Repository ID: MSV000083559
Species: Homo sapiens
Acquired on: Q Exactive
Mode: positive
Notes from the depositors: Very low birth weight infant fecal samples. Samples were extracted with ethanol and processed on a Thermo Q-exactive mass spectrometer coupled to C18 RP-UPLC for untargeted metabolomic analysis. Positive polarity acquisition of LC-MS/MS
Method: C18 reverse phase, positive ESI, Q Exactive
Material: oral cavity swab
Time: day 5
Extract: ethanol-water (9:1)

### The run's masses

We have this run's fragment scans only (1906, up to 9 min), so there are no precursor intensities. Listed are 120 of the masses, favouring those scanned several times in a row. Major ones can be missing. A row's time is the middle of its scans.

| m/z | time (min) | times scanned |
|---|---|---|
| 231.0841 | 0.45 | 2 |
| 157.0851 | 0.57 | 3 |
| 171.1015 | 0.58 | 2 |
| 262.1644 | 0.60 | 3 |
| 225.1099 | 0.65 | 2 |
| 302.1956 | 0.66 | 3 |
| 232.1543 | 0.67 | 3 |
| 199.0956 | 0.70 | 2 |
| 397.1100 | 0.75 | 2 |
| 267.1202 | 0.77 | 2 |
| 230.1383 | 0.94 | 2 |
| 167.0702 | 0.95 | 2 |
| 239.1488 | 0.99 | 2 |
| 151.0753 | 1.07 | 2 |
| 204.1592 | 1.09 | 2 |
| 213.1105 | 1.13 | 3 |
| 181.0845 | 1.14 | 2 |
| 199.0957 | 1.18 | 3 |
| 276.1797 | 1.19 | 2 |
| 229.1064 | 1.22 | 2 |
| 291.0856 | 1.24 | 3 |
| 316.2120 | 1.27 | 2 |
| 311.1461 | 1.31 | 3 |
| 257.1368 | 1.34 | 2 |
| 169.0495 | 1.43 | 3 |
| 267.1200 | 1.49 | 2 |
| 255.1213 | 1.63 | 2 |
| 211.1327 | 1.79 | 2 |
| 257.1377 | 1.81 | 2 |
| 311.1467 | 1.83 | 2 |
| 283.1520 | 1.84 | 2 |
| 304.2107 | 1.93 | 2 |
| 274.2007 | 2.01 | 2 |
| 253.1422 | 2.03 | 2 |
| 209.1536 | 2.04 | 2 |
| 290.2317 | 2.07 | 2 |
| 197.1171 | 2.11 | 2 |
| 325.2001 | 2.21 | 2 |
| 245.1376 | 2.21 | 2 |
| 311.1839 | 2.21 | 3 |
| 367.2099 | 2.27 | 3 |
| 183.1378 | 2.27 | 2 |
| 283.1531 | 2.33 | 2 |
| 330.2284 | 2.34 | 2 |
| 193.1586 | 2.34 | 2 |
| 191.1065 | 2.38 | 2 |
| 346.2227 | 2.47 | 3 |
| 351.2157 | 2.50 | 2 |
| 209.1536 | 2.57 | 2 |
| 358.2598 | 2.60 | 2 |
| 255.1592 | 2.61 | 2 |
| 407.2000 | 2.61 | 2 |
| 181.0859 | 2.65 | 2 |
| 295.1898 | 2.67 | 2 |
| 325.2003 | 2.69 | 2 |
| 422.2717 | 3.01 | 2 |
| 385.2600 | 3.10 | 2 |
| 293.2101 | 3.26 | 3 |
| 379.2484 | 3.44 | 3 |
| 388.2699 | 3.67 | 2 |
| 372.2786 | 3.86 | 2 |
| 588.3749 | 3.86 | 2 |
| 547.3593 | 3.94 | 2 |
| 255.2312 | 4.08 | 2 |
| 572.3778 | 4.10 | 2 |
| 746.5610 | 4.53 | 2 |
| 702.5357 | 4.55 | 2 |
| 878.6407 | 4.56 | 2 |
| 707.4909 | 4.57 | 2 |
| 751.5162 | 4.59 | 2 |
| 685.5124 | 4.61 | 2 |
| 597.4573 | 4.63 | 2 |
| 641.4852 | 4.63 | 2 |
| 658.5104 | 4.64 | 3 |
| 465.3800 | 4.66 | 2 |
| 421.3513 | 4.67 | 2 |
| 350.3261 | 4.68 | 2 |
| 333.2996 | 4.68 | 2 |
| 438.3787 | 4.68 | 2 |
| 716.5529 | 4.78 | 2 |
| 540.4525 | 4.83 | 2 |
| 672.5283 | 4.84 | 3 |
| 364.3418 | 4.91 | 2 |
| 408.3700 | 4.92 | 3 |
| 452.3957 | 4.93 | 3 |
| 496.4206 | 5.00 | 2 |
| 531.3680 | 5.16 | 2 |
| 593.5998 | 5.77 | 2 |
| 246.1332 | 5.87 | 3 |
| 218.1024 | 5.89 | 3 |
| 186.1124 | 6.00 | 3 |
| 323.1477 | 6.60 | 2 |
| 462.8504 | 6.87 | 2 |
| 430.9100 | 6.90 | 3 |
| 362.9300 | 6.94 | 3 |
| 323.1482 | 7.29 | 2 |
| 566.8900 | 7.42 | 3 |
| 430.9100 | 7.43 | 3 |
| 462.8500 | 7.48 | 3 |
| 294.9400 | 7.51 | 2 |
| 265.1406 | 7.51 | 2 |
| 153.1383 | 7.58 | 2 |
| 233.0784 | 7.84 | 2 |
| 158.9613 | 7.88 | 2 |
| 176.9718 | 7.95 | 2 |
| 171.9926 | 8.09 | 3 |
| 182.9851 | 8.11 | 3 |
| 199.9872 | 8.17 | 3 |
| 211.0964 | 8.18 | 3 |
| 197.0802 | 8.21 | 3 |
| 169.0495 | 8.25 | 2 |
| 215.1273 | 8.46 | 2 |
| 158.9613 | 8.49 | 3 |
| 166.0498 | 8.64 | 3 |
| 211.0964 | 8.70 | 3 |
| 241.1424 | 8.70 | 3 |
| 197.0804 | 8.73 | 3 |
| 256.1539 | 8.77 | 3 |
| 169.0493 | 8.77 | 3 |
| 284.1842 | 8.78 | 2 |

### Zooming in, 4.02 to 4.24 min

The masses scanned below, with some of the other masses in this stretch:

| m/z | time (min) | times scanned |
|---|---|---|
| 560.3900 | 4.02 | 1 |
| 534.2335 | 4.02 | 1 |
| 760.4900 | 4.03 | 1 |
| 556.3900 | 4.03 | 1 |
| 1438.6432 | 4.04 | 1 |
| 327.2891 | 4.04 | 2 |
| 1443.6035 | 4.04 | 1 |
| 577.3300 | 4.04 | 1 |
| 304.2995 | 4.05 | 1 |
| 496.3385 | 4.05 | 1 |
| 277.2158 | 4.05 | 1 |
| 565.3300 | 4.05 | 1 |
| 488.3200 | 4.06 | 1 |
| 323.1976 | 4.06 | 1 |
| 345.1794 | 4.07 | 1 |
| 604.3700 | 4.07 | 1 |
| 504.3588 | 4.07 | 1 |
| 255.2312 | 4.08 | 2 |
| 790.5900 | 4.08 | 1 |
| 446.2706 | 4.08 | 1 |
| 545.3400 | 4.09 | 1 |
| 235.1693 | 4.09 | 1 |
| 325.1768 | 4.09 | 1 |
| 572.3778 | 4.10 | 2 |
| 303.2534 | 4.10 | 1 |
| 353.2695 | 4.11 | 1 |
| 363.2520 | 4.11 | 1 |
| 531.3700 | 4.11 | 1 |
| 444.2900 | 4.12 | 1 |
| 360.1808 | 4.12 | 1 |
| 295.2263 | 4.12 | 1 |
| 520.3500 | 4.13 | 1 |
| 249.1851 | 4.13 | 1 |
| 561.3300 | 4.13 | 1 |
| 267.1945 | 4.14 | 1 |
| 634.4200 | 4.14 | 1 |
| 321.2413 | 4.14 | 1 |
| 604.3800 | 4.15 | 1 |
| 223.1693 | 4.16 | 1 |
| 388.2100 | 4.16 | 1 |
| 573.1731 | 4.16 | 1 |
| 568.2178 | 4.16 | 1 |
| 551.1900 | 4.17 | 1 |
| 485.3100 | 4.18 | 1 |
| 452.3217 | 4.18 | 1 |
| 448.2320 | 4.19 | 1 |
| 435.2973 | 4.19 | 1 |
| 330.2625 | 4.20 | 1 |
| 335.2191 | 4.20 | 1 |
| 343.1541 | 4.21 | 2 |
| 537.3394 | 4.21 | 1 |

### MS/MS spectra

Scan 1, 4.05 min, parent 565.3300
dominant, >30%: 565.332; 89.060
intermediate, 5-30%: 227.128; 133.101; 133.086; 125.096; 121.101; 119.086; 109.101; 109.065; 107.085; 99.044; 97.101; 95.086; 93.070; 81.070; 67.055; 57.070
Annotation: Fragments with one fitting formula: 133.101 C10H13+, 133.086 C6H13O3+, 119.086 C9H11+, 109.101 C8H13+, 107.085 C8H11+, 97.101 C7H13+, 95.086 C7H11+, 93.070 C7H9+, 89.060 C4H9O2+, 81.070 C6H9+, 67.055 C5H7+, 57.070 C4H9+. Commonly read as 133.086 (polyethylene glycol unit), 89.060 (polyethylene glycol unit), though other structures fit. Tentative formulas, best first: C31H50O7P+, score 0.29. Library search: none.

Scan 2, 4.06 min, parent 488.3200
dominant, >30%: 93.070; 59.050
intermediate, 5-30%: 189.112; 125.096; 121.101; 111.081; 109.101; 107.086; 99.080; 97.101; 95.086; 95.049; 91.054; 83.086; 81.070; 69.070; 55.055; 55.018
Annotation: Fragments with one fitting formula: 109.101 C8H13+, 107.086 C8H11+, 97.101 C7H13+, 95.086 C7H11+, 93.070 C7H9+, 91.054 C7H7+, 83.086 C6H11+, 81.070 C6H9+, 69.070 C5H9+, 59.050 C3H7O+, 55.055 C4H7+, 55.018 C3H3O+. Commonly read as 91.054 (benzyl or tropylium), though other structures fit. Tentative formulas, best first: C25H46NO8+, score 0.29. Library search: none. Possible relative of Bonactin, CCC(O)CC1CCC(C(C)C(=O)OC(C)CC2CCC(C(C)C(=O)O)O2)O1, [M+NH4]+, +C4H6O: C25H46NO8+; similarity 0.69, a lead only.

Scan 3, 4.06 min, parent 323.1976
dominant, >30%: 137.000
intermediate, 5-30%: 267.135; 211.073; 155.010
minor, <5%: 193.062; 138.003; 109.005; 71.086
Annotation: Likely butyl 3-dibutoxyphosphorylpropanoate, CCCCOC(=O)CCP(=O)(OCCCC)OCCCC (C15H31O5P, [M+H]+). Class: Organic phosphonic acids and derivatives.
Annotated peaks:
267.135 C11H24O5P+ loss of C4H8
211.073 C7H16O5P+ loss of C8H16
193.062 C7H14O4P+ loss of C8H18O
155.010 C3H8O5P+ loss of C12H24
137.000 C3H6O4P+ loss of C12H26O
Possible structures for C15H31O5P [M+H]+ (probability):
butyl 3-dibutoxyphosphorylpropanoate, CCCCOC(=O)CCP(=O)(OCCCC)OCCCC 0.73
other 0.27

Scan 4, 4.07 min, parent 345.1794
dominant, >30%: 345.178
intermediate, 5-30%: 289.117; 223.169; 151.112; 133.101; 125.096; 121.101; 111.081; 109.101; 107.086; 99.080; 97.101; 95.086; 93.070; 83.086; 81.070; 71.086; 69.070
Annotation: Elutes with scan 3, and together they fit one molecule, C15H31O5P, as [M+H]+ there and [M+Na]+ here. Without that clue: Precursor loses C4H8 to 289.117. Fragments with one fitting formula: 133.101 C10H13+, 109.101 C8H13+, 107.086 C8H11+, 97.101 C7H13+, 95.086 C7H11+, 93.070 C7H9+, 83.086 C6H11+, 81.070 C6H9+, 71.086 C5H11+, 69.070 C5H9+. Tentative formulas, best first: C19H25N2O4+, score 0.12. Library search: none.

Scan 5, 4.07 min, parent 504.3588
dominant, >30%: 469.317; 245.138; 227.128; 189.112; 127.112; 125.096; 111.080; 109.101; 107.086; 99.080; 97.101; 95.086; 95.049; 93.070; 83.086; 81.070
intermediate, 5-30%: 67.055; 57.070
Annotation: Fragments with one fitting formula: 109.101 C8H13+, 107.086 C8H11+, 97.101 C7H13+, 95.086 C7H11+, 93.070 C7H9+, 83.086 C6H11+, 81.070 C6H9+, 67.055 C5H7+, 57.070 C4H9+. Formula: undetermined. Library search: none.

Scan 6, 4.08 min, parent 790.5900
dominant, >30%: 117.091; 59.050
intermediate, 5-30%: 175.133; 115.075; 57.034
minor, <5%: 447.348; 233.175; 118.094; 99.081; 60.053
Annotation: Likely CC(O)COC(C)COC(C)COC(C)COC(C)COC(C)COC(C)COC(C)COC(C)COC(C)COC(C)COC(C)COC(C)CO (C39H80O14, [M+NH4]+). Class: Organooxygen compounds.
Annotated peaks:
175.133 C9H19O3+
117.091 C6H13O2+
115.075 C6H11O2+
59.050 C3H7O+
57.034 C3H5O+
Possible structures for C39H80O14 [M+NH4]+ (probability):
CC(O)COC(C)COC(C)COC(C)COC(C)COC(C)COC(C)COC(C)COC(C)COC(C)COC(C)COC(C)COC(C)CO 0.77
other 0.23

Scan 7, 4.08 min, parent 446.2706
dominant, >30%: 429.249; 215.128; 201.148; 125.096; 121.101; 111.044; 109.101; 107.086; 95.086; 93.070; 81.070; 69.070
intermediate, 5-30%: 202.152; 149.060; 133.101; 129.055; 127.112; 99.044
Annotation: Fragments with one fitting formula: 133.101 C10H13+, 127.112 C8H15O+, 109.101 C8H13+, 107.086 C8H11+, 95.086 C7H11+, 93.070 C7H9+, 81.070 C6H9+, 69.070 C5H9+. Formula: undetermined. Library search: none.

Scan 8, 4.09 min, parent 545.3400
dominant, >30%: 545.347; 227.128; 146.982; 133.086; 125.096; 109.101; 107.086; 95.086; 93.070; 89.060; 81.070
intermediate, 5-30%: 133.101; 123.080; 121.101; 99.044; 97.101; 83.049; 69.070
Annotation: Fragments with one fitting formula: 133.101 C10H13+, 133.086 C6H13O3+, 109.101 C8H13+, 107.086 C8H11+, 97.101 C7H13+, 95.086 C7H11+, 93.070 C7H9+, 89.060 C4H9O2+, 83.049 C5H7O+, 81.070 C6H9+, 69.070 C5H9+. Commonly read as 133.086 (polyethylene glycol unit), 89.060 (polyethylene glycol unit), though other structures fit. Formula: undetermined. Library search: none.

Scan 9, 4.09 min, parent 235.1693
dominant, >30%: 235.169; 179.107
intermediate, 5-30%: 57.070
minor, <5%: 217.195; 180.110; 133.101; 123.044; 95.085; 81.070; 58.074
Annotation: Likely 3,5-Ditert-butyl-4-hydroxybenzaldehyde, CC(C)(C)c1cc(C=O)cc(C(C)(C)C)c1O (C15H22O2, [M+H]+).
Annotated peaks:
235.169 precursor
179.107 C11H15O2+ loss of C4H8
123.044 C7H7O2+ loss of C8H16
57.070 C4H9+ loss of C11H14O2
Possible structures for C15H22O2 [M+H]+ (probability):
3,5-Ditert-butyl-4-hydroxybenzaldehyde, CC(C)(C)c1cc(C=O)cc(C(C)(C)C)c1O 0.88
3,5-Di-tert-butylsalicylaldehyde, CC(C)(C)c1cc(C=O)c(O)c(C(C)(C)C)c1 0.06
other 0.06

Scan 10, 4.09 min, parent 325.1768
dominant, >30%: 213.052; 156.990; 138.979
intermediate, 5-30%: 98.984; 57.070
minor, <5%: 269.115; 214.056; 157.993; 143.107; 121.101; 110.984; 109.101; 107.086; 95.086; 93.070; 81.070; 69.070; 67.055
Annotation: C14H30O6P+; most likely C14H29O6P as [M+H]+. No structure assigned. Class: Organic phosphonic acids and derivatives.
Annotated peaks:
213.052 C6H14O6P+ loss of C8H16
156.990 C2H6O6P+ loss of C12H24
138.979 C2H4O5P+ loss of C12H26O
98.984 H4O4P+
95.086 C7H11+
81.070 C6H9+
57.070 C4H9+

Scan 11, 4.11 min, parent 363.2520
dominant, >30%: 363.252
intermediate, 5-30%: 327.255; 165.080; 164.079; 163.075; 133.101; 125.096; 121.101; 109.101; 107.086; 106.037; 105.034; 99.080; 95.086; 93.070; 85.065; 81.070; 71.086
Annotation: The ion is C22H35O4+. This scan alone may not settle the call.
Annotated peaks:
363.252 precursor
163.075 C10H11O2+
133.101 C10H13+
109.101 C8H13+
107.086 C8H11+
105.034 C7H5O+
99.080 C6H11O+
95.086 C7H11+
93.070 C7H9+
85.065 C5H9O+
81.070 C6H9+
71.086 C5H11+

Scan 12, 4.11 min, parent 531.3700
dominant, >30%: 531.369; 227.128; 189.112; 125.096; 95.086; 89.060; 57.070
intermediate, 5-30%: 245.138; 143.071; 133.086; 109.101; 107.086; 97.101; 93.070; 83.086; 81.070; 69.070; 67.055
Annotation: Fragments with one fitting formula: 143.071 C7H11O3+, 109.101 C8H13+, 107.086 C8H11+, 97.101 C7H13+, 95.086 C7H11+, 93.070 C7H9+, 89.060 C4H9O2+, 83.086 C6H11+, 81.070 C6H9+, 69.070 C5H9+, 67.055 C5H7+, 57.070 C4H9+. Commonly read as 89.060 (polyethylene glycol unit), though other structures fit. Formula: undetermined. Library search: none.

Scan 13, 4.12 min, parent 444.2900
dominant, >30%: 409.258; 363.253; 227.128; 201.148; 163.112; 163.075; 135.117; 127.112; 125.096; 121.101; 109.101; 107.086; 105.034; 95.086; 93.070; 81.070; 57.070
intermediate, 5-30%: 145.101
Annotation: Fragments with one fitting formula: 145.101 C11H13+, 135.117 C10H15+, 109.101 C8H13+, 107.086 C8H11+, 95.086 C7H11+, 93.070 C7H9+, 81.070 C6H9+, 57.070 C4H9+. Formula: undetermined. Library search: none.

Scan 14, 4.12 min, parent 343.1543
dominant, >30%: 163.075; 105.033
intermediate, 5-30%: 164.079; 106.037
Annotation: [M+H]+ of C20H22O5; best candidate, uncertain: Di(propylene glycol) dibenzoate, CC(COCC(C)OC(=O)c1ccccc1)OC(=O)c1ccccc1. Class: Benzene and substituted derivatives.
Annotated peaks:
163.075 C10H11O2+ loss of C10H12O3
105.033 C7H5O+
Possible structures for C20H22O5 [M+H]+ (probability):
Di(propylene glycol) dibenzoate, CC(COCC(C)OC(=O)c1ccccc1)OC(=O)c1ccccc1 0.61
2-(2-benzoyloxypropoxy)propyl benzoate, CC(COC(=O)c1ccccc1)OCC(C)OC(=O)c1ccccc1 0.11
3-(3-benzoyloxypropoxy)propyl benzoate, O=C(OCCCOCCCOC(=O)c1ccccc1)c1ccccc1 0.10
2-(1-benzoyloxypropan-2-yloxy)propyl benzoate, CC(COC(=O)c1ccccc1)OC(C)COC(=O)c1ccccc1 0.09
other 0.09

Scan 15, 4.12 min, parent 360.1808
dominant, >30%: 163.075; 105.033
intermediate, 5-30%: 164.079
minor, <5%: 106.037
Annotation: [M+NH4]+ of C20H22O5; best candidate, uncertain: Di(propylene glycol) dibenzoate, CC(COCC(C)OC(=O)c1ccccc1)OC(=O)c1ccccc1. Class: Benzene and substituted derivatives.
Annotated peaks:
163.075 C10H11O2+ loss of C10H15NO3
105.033 C7H5O+
Possible structures for C20H22O5 [M+NH4]+ (probability):
Di(propylene glycol) dibenzoate, CC(COCC(C)OC(=O)c1ccccc1)OC(=O)c1ccccc1 0.63
2-(2-benzoyloxypropoxy)propyl benzoate, CC(COC(=O)c1ccccc1)OCC(C)OC(=O)c1ccccc1 0.14
2-(1-benzoyloxypropan-2-yloxy)propyl benzoate, CC(COC(=O)c1ccccc1)OC(C)COC(=O)c1ccccc1 0.06
3-(3-benzoyloxypropoxy)propyl benzoate, O=C(OCCCOCCCOC(=O)c1ccccc1)c1ccccc1 0.04
other 0.13

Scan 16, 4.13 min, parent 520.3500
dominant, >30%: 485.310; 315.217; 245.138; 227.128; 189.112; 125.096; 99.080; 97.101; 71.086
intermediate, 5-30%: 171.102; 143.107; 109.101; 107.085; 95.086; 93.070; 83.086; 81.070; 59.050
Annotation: C26H50NO9+; most likely C26H46O9 as [M+NH4]+. No structure assigned.
Annotated peaks:
485.310 C26H45O8+ loss of H2O + NH3
315.217 C17H31O5+
245.138 C12H21O5+
227.128 C12H19O4+
189.112 C9H17O4+
171.102 C9H15O3+
143.107 C8H15O2+
109.101 C8H13+
107.085 C8H11+
99.080 C6H11O+
97.101 C7H13+
95.086 C7H11+
93.070 C7H9+
83.086 C6H11+
81.070 C6H9+
71.086 C5H11+
59.050 C3H7O+

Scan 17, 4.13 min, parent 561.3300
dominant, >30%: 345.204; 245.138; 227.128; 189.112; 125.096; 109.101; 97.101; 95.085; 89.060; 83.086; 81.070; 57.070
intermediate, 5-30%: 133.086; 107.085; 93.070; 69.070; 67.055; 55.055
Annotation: Fragments with one fitting formula: 109.101 C8H13+, 107.085 C8H11+, 97.101 C7H13+, 95.085 C7H11+, 93.070 C7H9+, 89.060 C4H9O2+, 83.086 C6H11+, 81.070 C6H9+, 69.070 C5H9+, 67.055 C5H7+, 57.070 C4H9+, 55.055 C4H7+. Commonly read as 89.060 (polyethylene glycol unit), though other structures fit. Formula: undetermined. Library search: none.

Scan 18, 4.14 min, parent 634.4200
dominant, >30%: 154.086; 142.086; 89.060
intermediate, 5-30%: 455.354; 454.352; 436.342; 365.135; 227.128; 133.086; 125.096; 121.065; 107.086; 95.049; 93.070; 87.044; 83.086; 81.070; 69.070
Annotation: Fragments with one fitting formula: 107.086 C8H11+, 93.070 C7H9+, 89.060 C4H9O2+, 87.044 C4H7O2+, 83.086 C6H11+, 81.070 C6H9+, 69.070 C5H9+. Commonly read as 89.060 (polyethylene glycol unit), though other structures fit. Formula: undetermined. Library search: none.

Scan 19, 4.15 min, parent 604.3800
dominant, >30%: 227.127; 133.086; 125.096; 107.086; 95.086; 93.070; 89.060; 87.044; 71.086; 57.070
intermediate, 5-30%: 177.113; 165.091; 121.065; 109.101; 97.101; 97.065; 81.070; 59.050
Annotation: [M+NH4]+ of C34H50O8; best candidate, uncertain: Cc1cc(CCC(=O)OCCOCCOCCOC(=O)CCc2cc(C)c(O)c(C(C)(C)C)c2)cc(C(C)(C)C)c1O. This scan alone may not settle the call.
Annotated peaks:
227.127 C12H19O4+
165.091 C10H13O2+
121.065 C8H9O+
109.101 C8H13+
107.086 C8H11+
97.101 C7H13+
97.065 C6H9O+
95.086 C7H11+
93.070 C7H9+
87.044 C4H7O2+
81.070 C6H9+
71.086 C5H11+
59.050 C3H7O+
57.070 C4H9+
Possible structures for C34H50O8 [M+NH4]+ (probability):
Cc1cc(CCC(=O)OCCOCCOCCOC(=O)CCc2cc(C)c(O)c(C(C)(C)C)c2)cc(C(C)(C)C)c1O 0.54
other 0.46

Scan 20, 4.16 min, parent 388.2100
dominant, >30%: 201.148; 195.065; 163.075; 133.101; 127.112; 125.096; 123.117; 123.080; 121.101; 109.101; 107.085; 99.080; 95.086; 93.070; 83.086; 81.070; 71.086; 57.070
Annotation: The ion is C22H30NO5+. This scan alone may not settle the call.
Annotated peaks:
201.148 C11H21O3+ loss of C11H9NO2
195.065 C10H11O4+ loss of C12H19NO
163.075 C10H11O2+
133.101 C10H13+
127.112 C8H15O+
123.117 C9H15+
109.101 C8H13+
107.085 C8H11+
99.080 C6H11O+
95.086 C7H11+
93.070 C7H9+
83.086 C6H11+
81.070 C6H9+
71.086 C5H11+
57.070 C4H9+

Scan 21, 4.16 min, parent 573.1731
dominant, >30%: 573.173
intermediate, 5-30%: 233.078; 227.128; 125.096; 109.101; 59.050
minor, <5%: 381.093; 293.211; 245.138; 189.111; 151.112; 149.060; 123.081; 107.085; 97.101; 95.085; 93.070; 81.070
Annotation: C30H30NaO10+; most likely C30H30O10 as [M+Na]+. No structure assigned. This scan alone may not settle the call.
Annotated peaks:
573.173 precursor
381.093 C19H18NaO7+ loss of C11H12O3
245.138 C12H21O5+
233.078 C11H14NaO4+
227.128 C12H19O4+
189.111 C9H17O4+
151.112 C10H15O+
149.060 C9H9O2+
109.101 C8H13+
107.085 C8H11+
97.101 C7H13+
95.085 C7H11+
93.070 C7H9+
81.070 C6H9+
59.050 C3H7O+
Possible structures for C30H30O10 [M+Na]+ (probability):
O=C(OCCOCCOC(=O)c1ccccc1C(=O)OCCOCCOC(=O)c1ccccc1)c1ccccc1 (in silico) 0.16
other 0.84

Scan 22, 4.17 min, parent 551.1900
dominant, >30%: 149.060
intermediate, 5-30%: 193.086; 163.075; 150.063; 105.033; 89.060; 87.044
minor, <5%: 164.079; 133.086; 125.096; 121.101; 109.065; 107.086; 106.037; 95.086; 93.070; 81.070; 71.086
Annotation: Appears at about the same time as scan 21, and the two masses fit one molecule, C30H30O10, as [M+Na]+ there and [M+H]+ here. So this ion is probably C30H31O10+.
Annotated peaks:
193.086 C11H13O3+
163.075 C10H11O2+
149.060 C9H9O2+
105.033 C7H5O+
89.060 C4H9O2+
87.044 C4H7O2+

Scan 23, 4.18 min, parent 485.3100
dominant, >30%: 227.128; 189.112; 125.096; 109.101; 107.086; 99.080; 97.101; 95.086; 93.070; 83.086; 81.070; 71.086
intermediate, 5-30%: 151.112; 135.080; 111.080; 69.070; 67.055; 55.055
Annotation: Best ion formula, uncertain: C26H45O8+. This spectrum alone may not be enough to confirm it.
Annotated peaks:
227.128 C12H19O4+
189.112 C9H17O4+
151.112 C10H15O+
111.080 C7H11O+
109.101 C8H13+
107.086 C8H11+
99.080 C6H11O+
97.101 C7H13+
95.086 C7H11+
93.070 C7H9+
83.086 C6H11+
81.070 C6H9+
71.086 C5H11+
69.070 C5H9+
67.055 C5H7+
55.055 C4H7+

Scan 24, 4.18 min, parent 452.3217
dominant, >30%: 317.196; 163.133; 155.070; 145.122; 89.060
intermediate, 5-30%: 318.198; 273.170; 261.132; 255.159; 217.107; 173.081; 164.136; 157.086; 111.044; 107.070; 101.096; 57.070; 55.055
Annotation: Likely Bis[2-(2-butoxyethoxy)ethyl] hexandioate, CCCCOCCOCCOC(=O)CCCCC(=O)OCCOCCOCCCC (C22H42O8, [M+NH4]+).
Annotated peaks:
217.107 C10H17O5+
173.081 C8H13O4+
163.133 C8H19O3+
157.086 C8H13O3+
155.070 C8H11O3+
145.122 C8H17O2+
111.044 C6H7O2+
107.070 C4H11O3+
101.096 C6H13O+
89.060 C4H9O2+
57.070 C4H9+
55.055 C4H7+
Possible structures for C22H42O8 [M+NH4]+ (probability):
Bis[2-(2-butoxyethoxy)ethyl] hexandioate, CCCCOCCOCCOC(=O)CCCCC(=O)OCCOCCOCCCC 0.71
bis[2-(2-butoxyethoxy)ethyl] 2-propylpropanedioate, CCCCOCCOCCOC(=O)C(CCC)C(=O)OCCOCCOCCCC 0.03
other 0.26

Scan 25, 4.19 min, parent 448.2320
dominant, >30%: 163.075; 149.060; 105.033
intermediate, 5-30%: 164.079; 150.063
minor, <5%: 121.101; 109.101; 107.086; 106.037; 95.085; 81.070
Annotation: C24H34NO7+; most likely C24H30O7 as [M+NH4]+. No structure assigned. Class: Benzene and substituted derivatives.
Annotated peaks:
163.075 C10H11O2+
149.060 C9H9O2+
105.033 C7H5O+

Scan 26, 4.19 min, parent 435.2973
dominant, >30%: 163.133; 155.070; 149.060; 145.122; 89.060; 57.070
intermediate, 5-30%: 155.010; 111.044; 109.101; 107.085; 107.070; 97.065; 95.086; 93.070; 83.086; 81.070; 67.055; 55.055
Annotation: C22H43O8+; most likely C22H42O8 as [M+H]+. No structure assigned.
Annotated peaks:
163.133 C8H19O3+
155.070 C8H11O3+
149.060 C9H9O2+
145.122 C8H17O2+
111.044 C6H7O2+
109.101 C8H13+
107.085 C8H11+
107.070 C4H11O3+
97.065 C6H9O+
95.086 C7H11+
93.070 C7H9+
89.060 C4H9O2+
83.086 C6H11+
81.070 C6H9+
67.055 C5H7+
57.070 C4H9+
55.055 C4H7+
Possible structures for C22H42O8 [M+H]+ (probability):
Bis[2-(2-butoxyethoxy)ethyl] hexandioate, CCCCOCCOCCOC(=O)CCCCC(=O)OCCOCCOCCCC 0.29
bis[2-[2-(2-methylpropoxy)ethoxy]ethyl] hexanedioate, CC(C)COCCOCCOC(=O)CCCCC(=O)OCCOCCOCC(C)C 0.03
bis[2-(2-butoxyethoxy)ethyl] 3-methylpentanedioate, CCCCOCCOCCOC(=O)CC(C)CC(=O)OCCOCCOCCCC 0.03
bis[2-(2-butoxyethoxy)ethyl] 2-propylpropanedioate, CCCCOCCOCCOC(=O)C(CCC)C(=O)OCCOCCOCCCC 0.03
other 0.62

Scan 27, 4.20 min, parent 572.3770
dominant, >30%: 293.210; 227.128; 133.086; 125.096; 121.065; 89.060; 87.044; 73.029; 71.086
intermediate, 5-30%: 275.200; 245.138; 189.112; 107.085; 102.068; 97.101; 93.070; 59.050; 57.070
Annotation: Best ion formula, uncertain: C30H54NO9+. This spectrum alone may not be enough to confirm it.
Annotated peaks:
293.210 C18H29O3+
275.200 C18H27O2+
245.138 C12H21O5+
227.128 C12H19O4+
189.112 C9H17O4+
133.086 C6H13O3+
121.065 C8H9O+
107.085 C8H11+
97.101 C7H13+
93.070 C7H9+
89.060 C4H9O2+
87.044 C4H7O2+
73.029 C3H5O2+
71.086 C5H11+
59.050 C3H7O+
57.070 C4H9+

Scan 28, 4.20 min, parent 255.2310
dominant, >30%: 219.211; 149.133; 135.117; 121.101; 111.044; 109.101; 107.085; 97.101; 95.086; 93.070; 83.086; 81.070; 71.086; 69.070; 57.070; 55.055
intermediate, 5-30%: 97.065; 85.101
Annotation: The ion is C16H31O2+. Class: Fatty Acyls.
Annotated peaks:
219.211 C16H27+ loss of 2 H2O
135.117 C10H15+
109.101 C8H13+ loss of C8H18O2
107.085 C8H11+
97.101 C7H13+ loss of C9H18O2
97.065 C6H9O+ loss of C10H22O
95.086 C7H11+ loss of C9H20O2
93.070 C7H9+
85.101 C6H13+ loss of C10H18O2
83.086 C6H11+ loss of C10H20O2
81.070 C6H9+ loss of C10H22O2
71.086 C5H11+ loss of C11H20O2
69.070 C5H9+ loss of C11H22O2
57.070 C4H9+ loss of C12H22O2
55.055 C4H7+

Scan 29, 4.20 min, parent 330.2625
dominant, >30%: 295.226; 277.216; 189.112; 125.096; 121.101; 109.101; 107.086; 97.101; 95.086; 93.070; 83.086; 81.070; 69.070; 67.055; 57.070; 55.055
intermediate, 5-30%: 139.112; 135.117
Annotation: The ion is C18H36NO4+. This scan alone may not settle the call.
Annotated peaks:
295.226 C18H31O3+ loss of H2O + NH3
277.216 C18H29O2+ loss of 2 H2O + NH3
189.112 C9H17O4+ loss of C9H19N
139.112 C9H15O+ loss of C9H21NO3
135.117 C10H15+
109.101 C8H13+
107.086 C8H11+
97.101 C7H13+
95.086 C7H11+
93.070 C7H9+
83.086 C6H11+
81.070 C6H9+
69.070 C5H9+
67.055 C5H7+
57.070 C4H9+
55.055 C4H7+

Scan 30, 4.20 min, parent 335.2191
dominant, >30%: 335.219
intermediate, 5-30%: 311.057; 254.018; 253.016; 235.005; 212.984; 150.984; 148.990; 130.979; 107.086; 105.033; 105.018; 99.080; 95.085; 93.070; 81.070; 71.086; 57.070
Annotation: C18H32NaO4+; most likely C18H32O4 as [M+Na]+. No structure assigned.
Annotated peaks:
335.219 precursor
107.086 C8H11+
105.033 C7H5O+
105.018 C3H5O4+
99.080 C6H11O+
95.085 C7H11+
93.070 C7H9+
81.070 C6H9+
71.086 C5H11+
57.070 C4H9+

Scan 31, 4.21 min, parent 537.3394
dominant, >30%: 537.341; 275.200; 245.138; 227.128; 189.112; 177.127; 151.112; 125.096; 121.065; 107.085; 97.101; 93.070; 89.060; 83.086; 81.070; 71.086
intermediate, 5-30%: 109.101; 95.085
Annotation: Best ion formula, uncertain: C30H49O8+. This scan alone may not settle the call.
Annotated peaks:
537.341 precursor
275.200 C18H27O2+
245.138 C12H21O5+
227.128 C12H19O4+
189.112 C9H17O4+
177.127 C12H17O+
151.112 C10H15O+
121.065 C8H9O+
109.101 C8H13+
107.085 C8H11+
97.101 C7H13+
95.085 C7H11+
93.070 C7H9+
83.086 C6H11+
81.070 C6H9+
71.086 C5H11+

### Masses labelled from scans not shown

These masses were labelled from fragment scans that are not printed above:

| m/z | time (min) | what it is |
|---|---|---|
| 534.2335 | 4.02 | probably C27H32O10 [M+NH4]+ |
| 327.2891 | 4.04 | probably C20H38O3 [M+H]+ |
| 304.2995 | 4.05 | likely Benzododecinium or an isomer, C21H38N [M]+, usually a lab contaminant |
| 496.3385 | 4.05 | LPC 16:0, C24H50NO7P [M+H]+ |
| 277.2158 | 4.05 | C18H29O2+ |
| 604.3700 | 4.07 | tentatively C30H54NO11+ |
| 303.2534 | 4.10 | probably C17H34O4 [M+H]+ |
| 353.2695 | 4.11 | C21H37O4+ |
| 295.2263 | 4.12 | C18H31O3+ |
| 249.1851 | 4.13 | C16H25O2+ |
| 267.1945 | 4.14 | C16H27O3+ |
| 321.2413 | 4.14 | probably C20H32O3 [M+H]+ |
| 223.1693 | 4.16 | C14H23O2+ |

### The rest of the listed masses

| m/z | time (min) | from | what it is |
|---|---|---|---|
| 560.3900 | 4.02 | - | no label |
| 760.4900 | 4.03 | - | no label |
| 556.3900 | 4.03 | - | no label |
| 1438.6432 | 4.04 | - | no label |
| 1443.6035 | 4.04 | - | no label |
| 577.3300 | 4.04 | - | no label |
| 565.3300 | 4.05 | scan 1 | no label |
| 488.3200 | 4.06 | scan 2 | no label |
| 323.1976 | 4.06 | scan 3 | likely butyl 3-dibutoxyphosphorylpropanoate, C15H31O5P [M+H]+, usually a lab contaminant |
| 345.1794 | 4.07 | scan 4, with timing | probably [M+Na]+ of the molecule that gives 323.1976 (likely butyl 3-dibutoxyphosphorylpropanoate), usually a lab contaminant |
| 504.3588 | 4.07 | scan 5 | no label |
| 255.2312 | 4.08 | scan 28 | C16H31O2+ |
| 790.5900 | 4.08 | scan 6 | likely CC(O)COC(C)COC(C)COC(C)COC(C)COC(C)COC(C)COC(C)COC(C)COC(C)COC(C)COC(C)COC(C)CO, C39H80O14 [M+NH4]+, usually a lab contaminant |
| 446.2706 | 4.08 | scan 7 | no label |
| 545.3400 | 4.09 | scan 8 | no label |
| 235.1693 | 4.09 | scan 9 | likely 3,5-Ditert-butyl-4-hydroxybenzaldehyde, C15H22O2 [M+H]+, usually a lab contaminant |
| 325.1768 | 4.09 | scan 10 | probably C14H29O6P [M+H]+ |
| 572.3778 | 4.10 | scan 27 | tentatively C30H54NO9+ |
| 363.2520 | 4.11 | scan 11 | probably C22H35O4+ |
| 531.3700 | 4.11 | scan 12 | no label |
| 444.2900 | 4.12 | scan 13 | no label |
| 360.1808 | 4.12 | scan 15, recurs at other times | tentatively Di(propylene glycol) dibenzoate, C20H22O5 [M+NH4]+, usually a lab contaminant (perhaps background, or a peak's tail) |
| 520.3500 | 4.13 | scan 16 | probably C26H46O9 [M+NH4]+ |
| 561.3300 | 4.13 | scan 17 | no label |
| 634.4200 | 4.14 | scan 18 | no label |
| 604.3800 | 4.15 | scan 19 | tentatively Cc1cc(CCC(=O)OCCOCCOCCOC(=O)CCc2cc(C)c(O)c(C(C)(C)C)c2)cc(C(C)(C)C)c1O, C34H50O8 [M+NH4]+, usually a lab contaminant |
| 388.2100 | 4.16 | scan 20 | probably C22H30NO5+ |
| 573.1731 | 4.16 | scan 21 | probably C30H30O10 [M+Na]+ |
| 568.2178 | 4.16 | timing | probably [M+NH4]+ of the molecule that gives 573.1731 (C30H30O10) |
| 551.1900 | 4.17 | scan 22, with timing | probably [M+H]+ of the molecule that gives 573.1731 (C30H30O10) |
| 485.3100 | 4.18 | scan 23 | tentatively C26H45O8+ |
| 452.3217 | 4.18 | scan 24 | likely Bis[2-(2-butoxyethoxy)ethyl] hexandioate, C22H42O8 [M+NH4]+, usually a lab contaminant |
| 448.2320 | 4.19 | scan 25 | probably C24H30O7 [M+NH4]+ |
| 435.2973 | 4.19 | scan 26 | probably C22H42O8 [M+H]+ |
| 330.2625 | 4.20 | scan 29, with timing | probably [M+NH4]+ of the molecule that gives 335.2191 (C18H32O4) |
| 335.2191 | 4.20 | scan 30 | probably C18H32O4 [M+Na]+ |
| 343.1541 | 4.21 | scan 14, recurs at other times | tentatively Di(propylene glycol) dibenzoate, C20H22O5 [M+H]+, usually a lab contaminant (perhaps background, or a peak's tail) |
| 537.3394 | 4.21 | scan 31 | tentatively C30H49O8+ |

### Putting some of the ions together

- At 4.06 min, 2 masses probably come from one molecule, likely butyl 3-dibutoxyphosphorylpropanoate (C15H31O5P), usually a lab contaminant: 323.1976 [M+H]+ and 345.1794 [M+Na]+.
- At 4.16 min, 3 masses probably come from one molecule, C30H30O10: 573.1731 [M+Na]+, 551.1900 [M+H]+ and 568.2178 [M+NH4]+.
- At 4.20 min, 2 masses probably come from one molecule, C18H32O4: 335.2191 [M+Na]+ and 330.2625 [M+NH4]+.